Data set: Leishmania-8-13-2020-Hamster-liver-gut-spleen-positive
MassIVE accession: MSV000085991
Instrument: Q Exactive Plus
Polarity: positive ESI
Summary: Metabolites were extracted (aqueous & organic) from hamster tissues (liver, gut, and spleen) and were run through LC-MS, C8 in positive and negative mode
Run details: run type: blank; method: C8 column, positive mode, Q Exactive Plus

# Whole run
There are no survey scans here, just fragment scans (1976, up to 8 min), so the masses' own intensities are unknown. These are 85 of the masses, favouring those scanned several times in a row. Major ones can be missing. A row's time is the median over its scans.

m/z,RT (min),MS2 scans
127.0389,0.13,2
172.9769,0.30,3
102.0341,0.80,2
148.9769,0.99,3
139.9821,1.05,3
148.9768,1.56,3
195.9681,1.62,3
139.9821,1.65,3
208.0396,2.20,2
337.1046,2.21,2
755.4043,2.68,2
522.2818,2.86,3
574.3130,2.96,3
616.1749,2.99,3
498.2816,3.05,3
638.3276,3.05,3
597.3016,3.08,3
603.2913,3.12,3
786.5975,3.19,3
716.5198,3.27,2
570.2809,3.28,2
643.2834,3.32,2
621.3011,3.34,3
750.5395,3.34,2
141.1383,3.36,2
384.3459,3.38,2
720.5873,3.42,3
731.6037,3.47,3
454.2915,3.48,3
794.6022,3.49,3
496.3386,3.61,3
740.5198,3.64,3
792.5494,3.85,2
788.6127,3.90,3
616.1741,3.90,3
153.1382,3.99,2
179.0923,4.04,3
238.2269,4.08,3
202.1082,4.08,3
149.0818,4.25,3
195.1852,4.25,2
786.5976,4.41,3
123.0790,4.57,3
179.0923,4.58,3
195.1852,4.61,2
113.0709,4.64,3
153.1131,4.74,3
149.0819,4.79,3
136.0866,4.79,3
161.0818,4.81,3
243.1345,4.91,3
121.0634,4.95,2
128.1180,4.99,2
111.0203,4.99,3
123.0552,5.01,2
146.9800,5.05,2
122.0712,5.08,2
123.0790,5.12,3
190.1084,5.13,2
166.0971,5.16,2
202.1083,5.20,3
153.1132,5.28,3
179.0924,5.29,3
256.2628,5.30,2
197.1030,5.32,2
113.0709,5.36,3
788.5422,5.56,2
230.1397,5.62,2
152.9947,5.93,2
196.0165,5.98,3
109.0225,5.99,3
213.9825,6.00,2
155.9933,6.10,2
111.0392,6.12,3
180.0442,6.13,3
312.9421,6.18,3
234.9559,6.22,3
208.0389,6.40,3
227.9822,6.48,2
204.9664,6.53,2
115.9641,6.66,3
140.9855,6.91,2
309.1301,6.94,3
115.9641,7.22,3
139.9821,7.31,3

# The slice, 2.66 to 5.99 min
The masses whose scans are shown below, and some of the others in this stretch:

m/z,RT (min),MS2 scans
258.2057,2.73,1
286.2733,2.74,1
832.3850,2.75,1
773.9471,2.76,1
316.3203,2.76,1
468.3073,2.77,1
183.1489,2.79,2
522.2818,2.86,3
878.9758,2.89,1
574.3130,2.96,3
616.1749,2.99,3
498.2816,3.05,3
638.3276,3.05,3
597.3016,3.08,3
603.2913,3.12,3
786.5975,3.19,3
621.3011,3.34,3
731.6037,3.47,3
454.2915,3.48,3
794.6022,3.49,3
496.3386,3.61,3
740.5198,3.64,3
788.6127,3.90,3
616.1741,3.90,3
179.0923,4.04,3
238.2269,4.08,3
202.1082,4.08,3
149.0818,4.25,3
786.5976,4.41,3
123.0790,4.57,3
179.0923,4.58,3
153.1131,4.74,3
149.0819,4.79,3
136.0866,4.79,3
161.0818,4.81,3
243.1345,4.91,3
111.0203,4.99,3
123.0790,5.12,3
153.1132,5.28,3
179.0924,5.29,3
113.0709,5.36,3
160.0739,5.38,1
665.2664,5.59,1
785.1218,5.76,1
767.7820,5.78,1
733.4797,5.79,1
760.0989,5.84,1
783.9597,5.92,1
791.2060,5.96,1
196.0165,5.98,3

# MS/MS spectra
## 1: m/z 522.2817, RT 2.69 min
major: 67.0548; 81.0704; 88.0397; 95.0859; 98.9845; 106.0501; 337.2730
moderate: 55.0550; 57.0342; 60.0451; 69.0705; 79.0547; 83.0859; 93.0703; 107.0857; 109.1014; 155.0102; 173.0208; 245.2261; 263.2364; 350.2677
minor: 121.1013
Likely formula C24H44NO9P ([M+H]+, ion C24H45NO9P+). Estimated probability 0.98. Class: Glycerophospholipids.
Fragment ions:
- 55.0550: C4H7+
- 57.0342: C3H5O+
- 60.0451: C2H6NO+
- 67.0548: C5H7+
- 69.0705: C5H9+
- 79.0547: C6H7+
- 81.0704: C6H9+
- 83.0859: C6H11+
- 88.0397: C3H6NO2+
- 93.0703: C7H9+
- 95.0859: C7H11+
- 98.9845: H4O4P+
- 106.0501: C3H8NO3+
- 107.0857: C8H11+
- 109.1014: C8H13+
- 121.1013: C9H13+
- 155.0102: C3H8O5P+
- 173.0208: C3H10O6P+
- 245.2261: C18H29+
- 263.2364: C18H31O+
- 337.2730: C21H37O3+ loss of C3H8NO6P

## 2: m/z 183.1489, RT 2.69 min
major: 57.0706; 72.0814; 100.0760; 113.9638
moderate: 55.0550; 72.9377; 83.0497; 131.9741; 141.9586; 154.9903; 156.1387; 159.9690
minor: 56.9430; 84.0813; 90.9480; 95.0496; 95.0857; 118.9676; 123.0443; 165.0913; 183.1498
Composition C10H19N2O+; not identified further. Estimated probability 1.00.
Fragment ions:
- 55.0550: C4H7+ loss of C6H12N2O
- 57.0706: C4H9+ loss of C6H10N2O
- 72.0814: C4H10N+ loss of C6H9NO
- 83.0497: C5H7O+ loss of C5H12N2
- 84.0813: C5H10N+ loss of C5H9NO
- 95.0496: C6H7O+ loss of C4H12N2
- 100.0760: C5H10NO+ loss of C5H9N
- 156.1387: C9H18NO+ loss of HCN
- 183.1498: precursor

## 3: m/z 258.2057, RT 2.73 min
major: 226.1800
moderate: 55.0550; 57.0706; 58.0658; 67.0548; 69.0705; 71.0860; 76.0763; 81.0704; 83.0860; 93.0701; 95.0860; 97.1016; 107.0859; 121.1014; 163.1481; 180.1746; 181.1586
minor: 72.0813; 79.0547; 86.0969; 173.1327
Likely formula C14H27NO3 ([M+H]+, ion C14H28NO3+). Estimated probability 0.95. Class: Fatty Acyls.
Fragment ions:
- 55.0550: C4H7+
- 57.0706: C4H9+
- 58.0658: C3H8N+
- 67.0548: C5H7+ loss of C9H21NO3
- 69.0705: C5H9+ loss of C9H19NO3
- 71.0860: C5H11+ loss of C9H17NO3
- 72.0813: C4H10N+ loss of C10H18O3
- 76.0763: C3H10NO+ loss of C11H18O2
- 79.0547: C6H7+
- 81.0704: C6H9+ loss of C8H19NO3
- 83.0860: C6H11+ loss of C8H17NO3
- 86.0969: C5H12N+ loss of C9H16O3
- 93.0701: C7H9+
- 95.0860: C7H11+ loss of C7H17NO3
- 97.1016: C7H13+ loss of C7H15NO3
- 107.0859: C8H11+
- 121.1014: C9H13+
- 163.1481: C12H19+
- 173.1327: C13H17+
- 180.1746: C12H22N+ loss of C2H6O3
- 181.1586: C12H21O+ loss of C2H7NO2
- 226.1800: C13H24NO2+ loss of CH4O
Structure candidates for C14H27NO3 [M+H]+, most likely first:
- COC(=O)CCCCCCCCCCCC(N)=O (in silico): 9%
- 14-amino-14-oxotetradecanoic acid, NC(=O)CCCCCCCCCCCCC(=O)O (in silico): 3%
- not listed: 88%

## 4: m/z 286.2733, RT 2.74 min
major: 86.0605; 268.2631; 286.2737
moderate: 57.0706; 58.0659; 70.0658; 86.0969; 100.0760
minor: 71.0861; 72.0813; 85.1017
Likely formula C17H35NO2 ([M+H]+, ion C17H36NO2+). Estimated probability 0.90.
Fragment ions:
- 57.0706: C4H9+
- 58.0659: C3H8N+
- 70.0658: C4H8N+
- 71.0861: C5H11+
- 86.0605: C4H8NO+
- 86.0969: C5H12N+
- 100.0760: C5H10NO+ loss of C12H26O
- 268.2631: C17H34NO+ loss of H2O
- 286.2737: precursor

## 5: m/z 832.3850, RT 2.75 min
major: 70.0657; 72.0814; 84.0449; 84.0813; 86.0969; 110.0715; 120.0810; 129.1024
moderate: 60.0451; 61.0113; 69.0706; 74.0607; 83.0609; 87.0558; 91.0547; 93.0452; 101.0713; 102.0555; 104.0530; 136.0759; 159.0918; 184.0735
Low-mass fragments fit 159.0918 C10H11N2+, 120.0810 C8H10N+, 110.0715 C5H8N3+, 102.0555 C4H8NO2+, 101.0713 C4H9N2O+, 93.0452 C5H5N2+, 91.0547 C7H7+, 87.0558 C3H7N2O+, 86.0969 C5H12N+, 84.0813 C5H10N+, 84.0449 C4H6NO+, 83.0609 C4H7N2+, 74.0607 C3H8NO+, 72.0814 C4H10N+, 70.0657 C4H8N+, 69.0706 C5H9+, 60.0451 C2H6NO+. Commonly read as 120.0810 (phenylalanine immonium), 110.0715 (histidine immonium), 84.0813 (lysine or pipecolate immonium), though other structures fit.

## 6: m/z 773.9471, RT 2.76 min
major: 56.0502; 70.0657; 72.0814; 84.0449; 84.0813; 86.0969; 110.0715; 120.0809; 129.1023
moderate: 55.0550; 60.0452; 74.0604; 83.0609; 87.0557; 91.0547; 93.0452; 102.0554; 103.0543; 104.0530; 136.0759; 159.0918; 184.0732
Low-mass fragments fit 159.0918 C10H11N2+, 120.0809 C8H10N+, 110.0715 C5H8N3+, 103.0543 C8H7+, 102.0554 C4H8NO2+, 93.0452 C5H5N2+, 91.0547 C7H7+, 87.0557 C3H7N2O+, 86.0969 C5H12N+, 84.0813 C5H10N+, 84.0449 C4H6NO+, 83.0609 C4H7N2+, 74.0604 C3H8NO+, 72.0814 C4H10N+, 70.0657 C4H8N+, 60.0452 C2H6NO+, 56.0502 C3H6N+, 55.0550 C4H7+. Commonly read as 120.0809 (phenylalanine immonium), 110.0715 (histidine immonium), 84.0813 (lysine or pipecolate immonium), though other structures fit.

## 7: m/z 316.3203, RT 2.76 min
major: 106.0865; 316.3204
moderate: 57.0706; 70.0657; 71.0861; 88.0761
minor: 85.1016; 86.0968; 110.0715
Composition C19H42NO2+; not identified further. Estimated probability 1.00.
Fragment ions:
- 57.0706: C4H9+
- 71.0861: C5H11+
- 85.1016: C6H13+
- 316.3204: precursor

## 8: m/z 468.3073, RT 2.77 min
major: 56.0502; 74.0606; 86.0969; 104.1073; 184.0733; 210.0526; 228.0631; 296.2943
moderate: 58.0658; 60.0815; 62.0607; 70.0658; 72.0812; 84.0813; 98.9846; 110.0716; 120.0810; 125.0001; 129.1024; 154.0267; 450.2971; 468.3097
Lipid: LPC 14:0 (C22H46NO7P, [M+H]+).
Fragment ions:
- 56.0502: C3H6N+
- 58.0658: C3H8N+
- 60.0815: C3H10N+
- 62.0607: C2H8NO+
- 70.0658: C4H8N+
- 72.0812: C4H10N+
- 74.0606: C3H8NO+
- 84.0813: C5H10N+
- 86.0969: C5H12N+
- 98.9846: H4O4P+
- 104.1073: C5H14NO+
- 120.0810: C8H10N+
- 125.0001: C2H6O4P+
- 154.0267: C3H9NO4P+
- 184.0733: C5H15NO4P+
- 210.0526: C6H13NO5P+
- 228.0631: C6H15NO6P+
- 296.2943: C19H38NO+ loss of C3H9O6P
- 450.2971: C22H45NO6P+ loss of H2O
- 468.3097: precursor

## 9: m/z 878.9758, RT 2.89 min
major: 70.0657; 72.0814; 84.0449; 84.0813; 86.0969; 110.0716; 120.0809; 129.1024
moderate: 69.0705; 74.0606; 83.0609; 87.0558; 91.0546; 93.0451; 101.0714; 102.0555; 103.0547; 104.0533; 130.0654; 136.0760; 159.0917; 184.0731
Low-mass fragments fit 159.0917 C10H11N2+, 136.0760 C8H10NO+, 130.0654 C9H8N+, 120.0809 C8H10N+, 110.0716 C5H8N3+, 103.0547 C8H7+, 102.0555 C4H8NO2+, 101.0714 C4H9N2O+, 93.0451 C5H5N2+, 91.0546 C7H7+, 87.0558 C3H7N2O+, 86.0969 C5H12N+, 84.0813 C5H10N+, 84.0449 C4H6NO+, 83.0609 C4H7N2+, 74.0606 C3H8NO+, 72.0814 C4H10N+, 70.0657 C4H8N+, 69.0705 C5H9+. Commonly read as 136.0760 (tyrosine immonium), 120.0809 (phenylalanine immonium), 110.0716 (histidine immonium), though other structures fit.

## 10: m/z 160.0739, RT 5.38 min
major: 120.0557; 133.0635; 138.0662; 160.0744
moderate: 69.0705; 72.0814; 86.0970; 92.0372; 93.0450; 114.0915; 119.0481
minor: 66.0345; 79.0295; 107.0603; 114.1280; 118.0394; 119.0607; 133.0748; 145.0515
Neutral losses: HCN to 133.0635. Low-mass fragments fit 120.0557 C6H6N3+, 93.0450 C5H5N2+, 72.0814 C4H10N+, 69.0705 C5H9+.

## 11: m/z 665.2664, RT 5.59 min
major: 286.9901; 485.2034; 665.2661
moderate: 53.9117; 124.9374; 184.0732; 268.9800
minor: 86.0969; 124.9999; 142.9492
Candidate ion formulas, none certain: C33H42N2NaO11+, score 0.24; C30H46KN2O12+, score 0.14.

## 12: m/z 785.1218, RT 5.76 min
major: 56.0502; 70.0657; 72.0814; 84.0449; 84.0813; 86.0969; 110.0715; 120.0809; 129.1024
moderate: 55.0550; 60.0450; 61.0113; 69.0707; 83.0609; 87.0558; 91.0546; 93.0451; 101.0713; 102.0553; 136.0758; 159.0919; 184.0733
Low-mass fragments fit 159.0919 C10H11N2+, 120.0809 C8H10N+, 110.0715 C5H8N3+, 102.0553 C4H8NO2+, 101.0713 C4H9N2O+, 93.0451 C5H5N2+, 91.0546 C7H7+, 87.0558 C3H7N2O+, 86.0969 C5H12N+, 84.0813 C5H10N+, 84.0449 C4H6NO+, 83.0609 C4H7N2+, 72.0814 C4H10N+, 70.0657 C4H8N+, 69.0707 C5H9+, 60.0450 C2H6NO+, 56.0502 C3H6N+, 55.0550 C4H7+. Commonly read as 120.0809 (phenylalanine immonium), 110.0715 (histidine immonium), 84.0813 (lysine or pipecolate immonium), though other structures fit.

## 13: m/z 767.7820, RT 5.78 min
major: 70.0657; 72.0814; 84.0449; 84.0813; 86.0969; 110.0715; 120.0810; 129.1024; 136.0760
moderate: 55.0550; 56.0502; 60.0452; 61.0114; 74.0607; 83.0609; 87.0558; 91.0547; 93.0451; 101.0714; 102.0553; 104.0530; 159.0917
Low-mass fragments fit 159.0917 C10H11N2+, 120.0810 C8H10N+, 110.0715 C5H8N3+, 102.0553 C4H8NO2+, 101.0714 C4H9N2O+, 93.0451 C5H5N2+, 91.0547 C7H7+, 87.0558 C3H7N2O+, 86.0969 C5H12N+, 84.0813 C5H10N+, 84.0449 C4H6NO+, 83.0609 C4H7N2+, 74.0607 C3H8NO+, 72.0814 C4H10N+, 70.0657 C4H8N+, 60.0452 C2H6NO+, 56.0502 C3H6N+, 55.0550 C4H7+. Commonly read as 120.0810 (phenylalanine immonium), 110.0715 (histidine immonium), 91.0547 (benzyl or tropylium), though other structures fit.

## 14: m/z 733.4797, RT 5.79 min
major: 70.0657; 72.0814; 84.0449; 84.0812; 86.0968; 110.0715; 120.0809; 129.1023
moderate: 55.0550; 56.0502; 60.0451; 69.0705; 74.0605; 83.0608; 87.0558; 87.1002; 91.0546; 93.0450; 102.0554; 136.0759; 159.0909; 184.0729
Low-mass fragments fit 120.0809 C8H10N+, 110.0715 C5H8N3+, 102.0554 C4H8NO2+, 93.0450 C5H5N2+, 91.0546 C7H7+, 87.0558 C3H7N2O+, 86.0968 C5H12N+, 84.0812 C5H10N+, 84.0449 C4H6NO+, 83.0608 C4H7N2+, 74.0605 C3H8NO+, 72.0814 C4H10N+, 70.0657 C4H8N+, 69.0705 C5H9+, 60.0451 C2H6NO+, 56.0502 C3H6N+, 55.0550 C4H7+. Commonly read as 120.0809 (phenylalanine immonium), 110.0715 (histidine immonium), 84.0812 (lysine or pipecolate immonium), though other structures fit.

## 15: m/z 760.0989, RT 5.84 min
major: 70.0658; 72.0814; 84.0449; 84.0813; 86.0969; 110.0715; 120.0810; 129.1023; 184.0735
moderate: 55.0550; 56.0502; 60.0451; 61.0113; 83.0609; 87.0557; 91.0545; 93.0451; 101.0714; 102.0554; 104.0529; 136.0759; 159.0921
Low-mass fragments fit 159.0921 C10H11N2+, 120.0810 C8H10N+, 110.0715 C5H8N3+, 102.0554 C4H8NO2+, 101.0714 C4H9N2O+, 93.0451 C5H5N2+, 91.0545 C7H7+, 87.0557 C3H7N2O+, 86.0969 C5H12N+, 84.0813 C5H10N+, 84.0449 C4H6NO+, 83.0609 C4H7N2+, 72.0814 C4H10N+, 70.0658 C4H8N+, 60.0451 C2H6NO+, 56.0502 C3H6N+, 55.0550 C4H7+. Commonly read as 120.0810 (phenylalanine immonium), 110.0715 (histidine immonium), 84.0813 (lysine or pipecolate immonium), though other structures fit.

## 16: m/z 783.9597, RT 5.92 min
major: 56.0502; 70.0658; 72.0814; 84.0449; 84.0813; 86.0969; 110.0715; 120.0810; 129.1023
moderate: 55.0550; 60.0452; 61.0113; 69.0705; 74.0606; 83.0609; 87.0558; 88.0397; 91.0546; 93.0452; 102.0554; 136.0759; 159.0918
Low-mass fragments fit 159.0918 C10H11N2+, 120.0810 C8H10N+, 110.0715 C5H8N3+, 102.0554 C4H8NO2+, 93.0452 C5H5N2+, 91.0546 C7H7+, 88.0397 C3H6NO2+, 87.0558 C3H7N2O+, 86.0969 C5H12N+, 84.0813 C5H10N+, 84.0449 C4H6NO+, 83.0609 C4H7N2+, 74.0606 C3H8NO+, 72.0814 C4H10N+, 70.0658 C4H8N+, 69.0705 C5H9+, 60.0452 C2H6NO+, 56.0502 C3H6N+, 55.0550 C4H7+. Commonly read as 120.0810 (phenylalanine immonium), 110.0715 (histidine immonium), 84.0813 (lysine or pipecolate immonium), though other structures fit.

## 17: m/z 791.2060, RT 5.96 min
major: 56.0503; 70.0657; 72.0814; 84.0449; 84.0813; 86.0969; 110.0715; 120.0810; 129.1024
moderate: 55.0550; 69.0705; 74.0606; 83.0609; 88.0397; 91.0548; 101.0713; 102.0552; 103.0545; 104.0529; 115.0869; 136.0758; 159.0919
Low-mass fragments fit 159.0919 C10H11N2+, 120.0810 C8H10N+, 115.0869 C5H11N2O+, 110.0715 C5H8N3+, 103.0545 C8H7+, 102.0552 C4H8NO2+, 101.0713 C4H9N2O+, 91.0548 C7H7+, 88.0397 C3H6NO2+, 86.0969 C5H12N+, 84.0813 C5H10N+, 84.0449 C4H6NO+, 83.0609 C4H7N2+, 74.0606 C3H8NO+, 72.0814 C4H10N+, 70.0657 C4H8N+, 69.0705 C5H9+, 56.0503 C3H6N+, 55.0550 C4H7+. Commonly read as 120.0810 (phenylalanine immonium), 110.0715 (histidine immonium), 84.0813 (lysine or pipecolate immonium), though other structures fit.

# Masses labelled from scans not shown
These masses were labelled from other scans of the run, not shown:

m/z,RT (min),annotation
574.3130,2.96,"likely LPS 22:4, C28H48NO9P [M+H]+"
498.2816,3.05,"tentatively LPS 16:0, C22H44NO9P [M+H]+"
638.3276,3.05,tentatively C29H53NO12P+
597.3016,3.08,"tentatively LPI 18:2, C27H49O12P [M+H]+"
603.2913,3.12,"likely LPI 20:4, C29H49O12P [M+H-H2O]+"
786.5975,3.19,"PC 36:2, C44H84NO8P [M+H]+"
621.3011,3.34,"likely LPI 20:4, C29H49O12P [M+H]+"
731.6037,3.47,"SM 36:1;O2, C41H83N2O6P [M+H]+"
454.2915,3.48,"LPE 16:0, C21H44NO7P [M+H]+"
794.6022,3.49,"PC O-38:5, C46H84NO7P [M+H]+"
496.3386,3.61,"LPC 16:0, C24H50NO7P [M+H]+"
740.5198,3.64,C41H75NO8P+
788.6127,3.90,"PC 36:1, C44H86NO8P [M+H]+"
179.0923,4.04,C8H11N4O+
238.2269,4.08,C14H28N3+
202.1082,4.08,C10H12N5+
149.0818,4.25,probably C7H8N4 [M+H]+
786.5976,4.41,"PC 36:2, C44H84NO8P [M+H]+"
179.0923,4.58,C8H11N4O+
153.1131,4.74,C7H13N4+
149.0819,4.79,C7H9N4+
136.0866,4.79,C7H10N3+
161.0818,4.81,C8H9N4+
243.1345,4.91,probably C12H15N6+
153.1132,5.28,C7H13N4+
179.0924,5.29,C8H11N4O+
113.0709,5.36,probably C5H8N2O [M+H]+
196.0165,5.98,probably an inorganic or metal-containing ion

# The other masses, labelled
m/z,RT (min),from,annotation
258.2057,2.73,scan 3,probably C14H27NO3 [M+H]+
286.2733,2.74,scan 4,probably C17H35NO2 [M+H]+
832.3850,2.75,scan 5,unlabelled
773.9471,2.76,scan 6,unlabelled
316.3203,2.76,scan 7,C19H42NO2+
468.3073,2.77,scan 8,"LPC 14:0, C22H46NO7P [M+H]+"
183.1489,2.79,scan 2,C10H19N2O+
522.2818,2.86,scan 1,probably C24H44NO9P [M+H]+
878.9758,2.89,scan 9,unlabelled
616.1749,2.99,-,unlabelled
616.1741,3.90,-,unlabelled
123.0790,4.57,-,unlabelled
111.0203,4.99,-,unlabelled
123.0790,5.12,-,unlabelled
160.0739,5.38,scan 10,unlabelled
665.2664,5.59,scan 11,unlabelled
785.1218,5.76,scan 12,unlabelled
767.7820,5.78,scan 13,unlabelled
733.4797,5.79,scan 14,unlabelled
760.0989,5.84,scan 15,unlabelled
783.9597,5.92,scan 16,unlabelled
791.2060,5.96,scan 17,unlabelled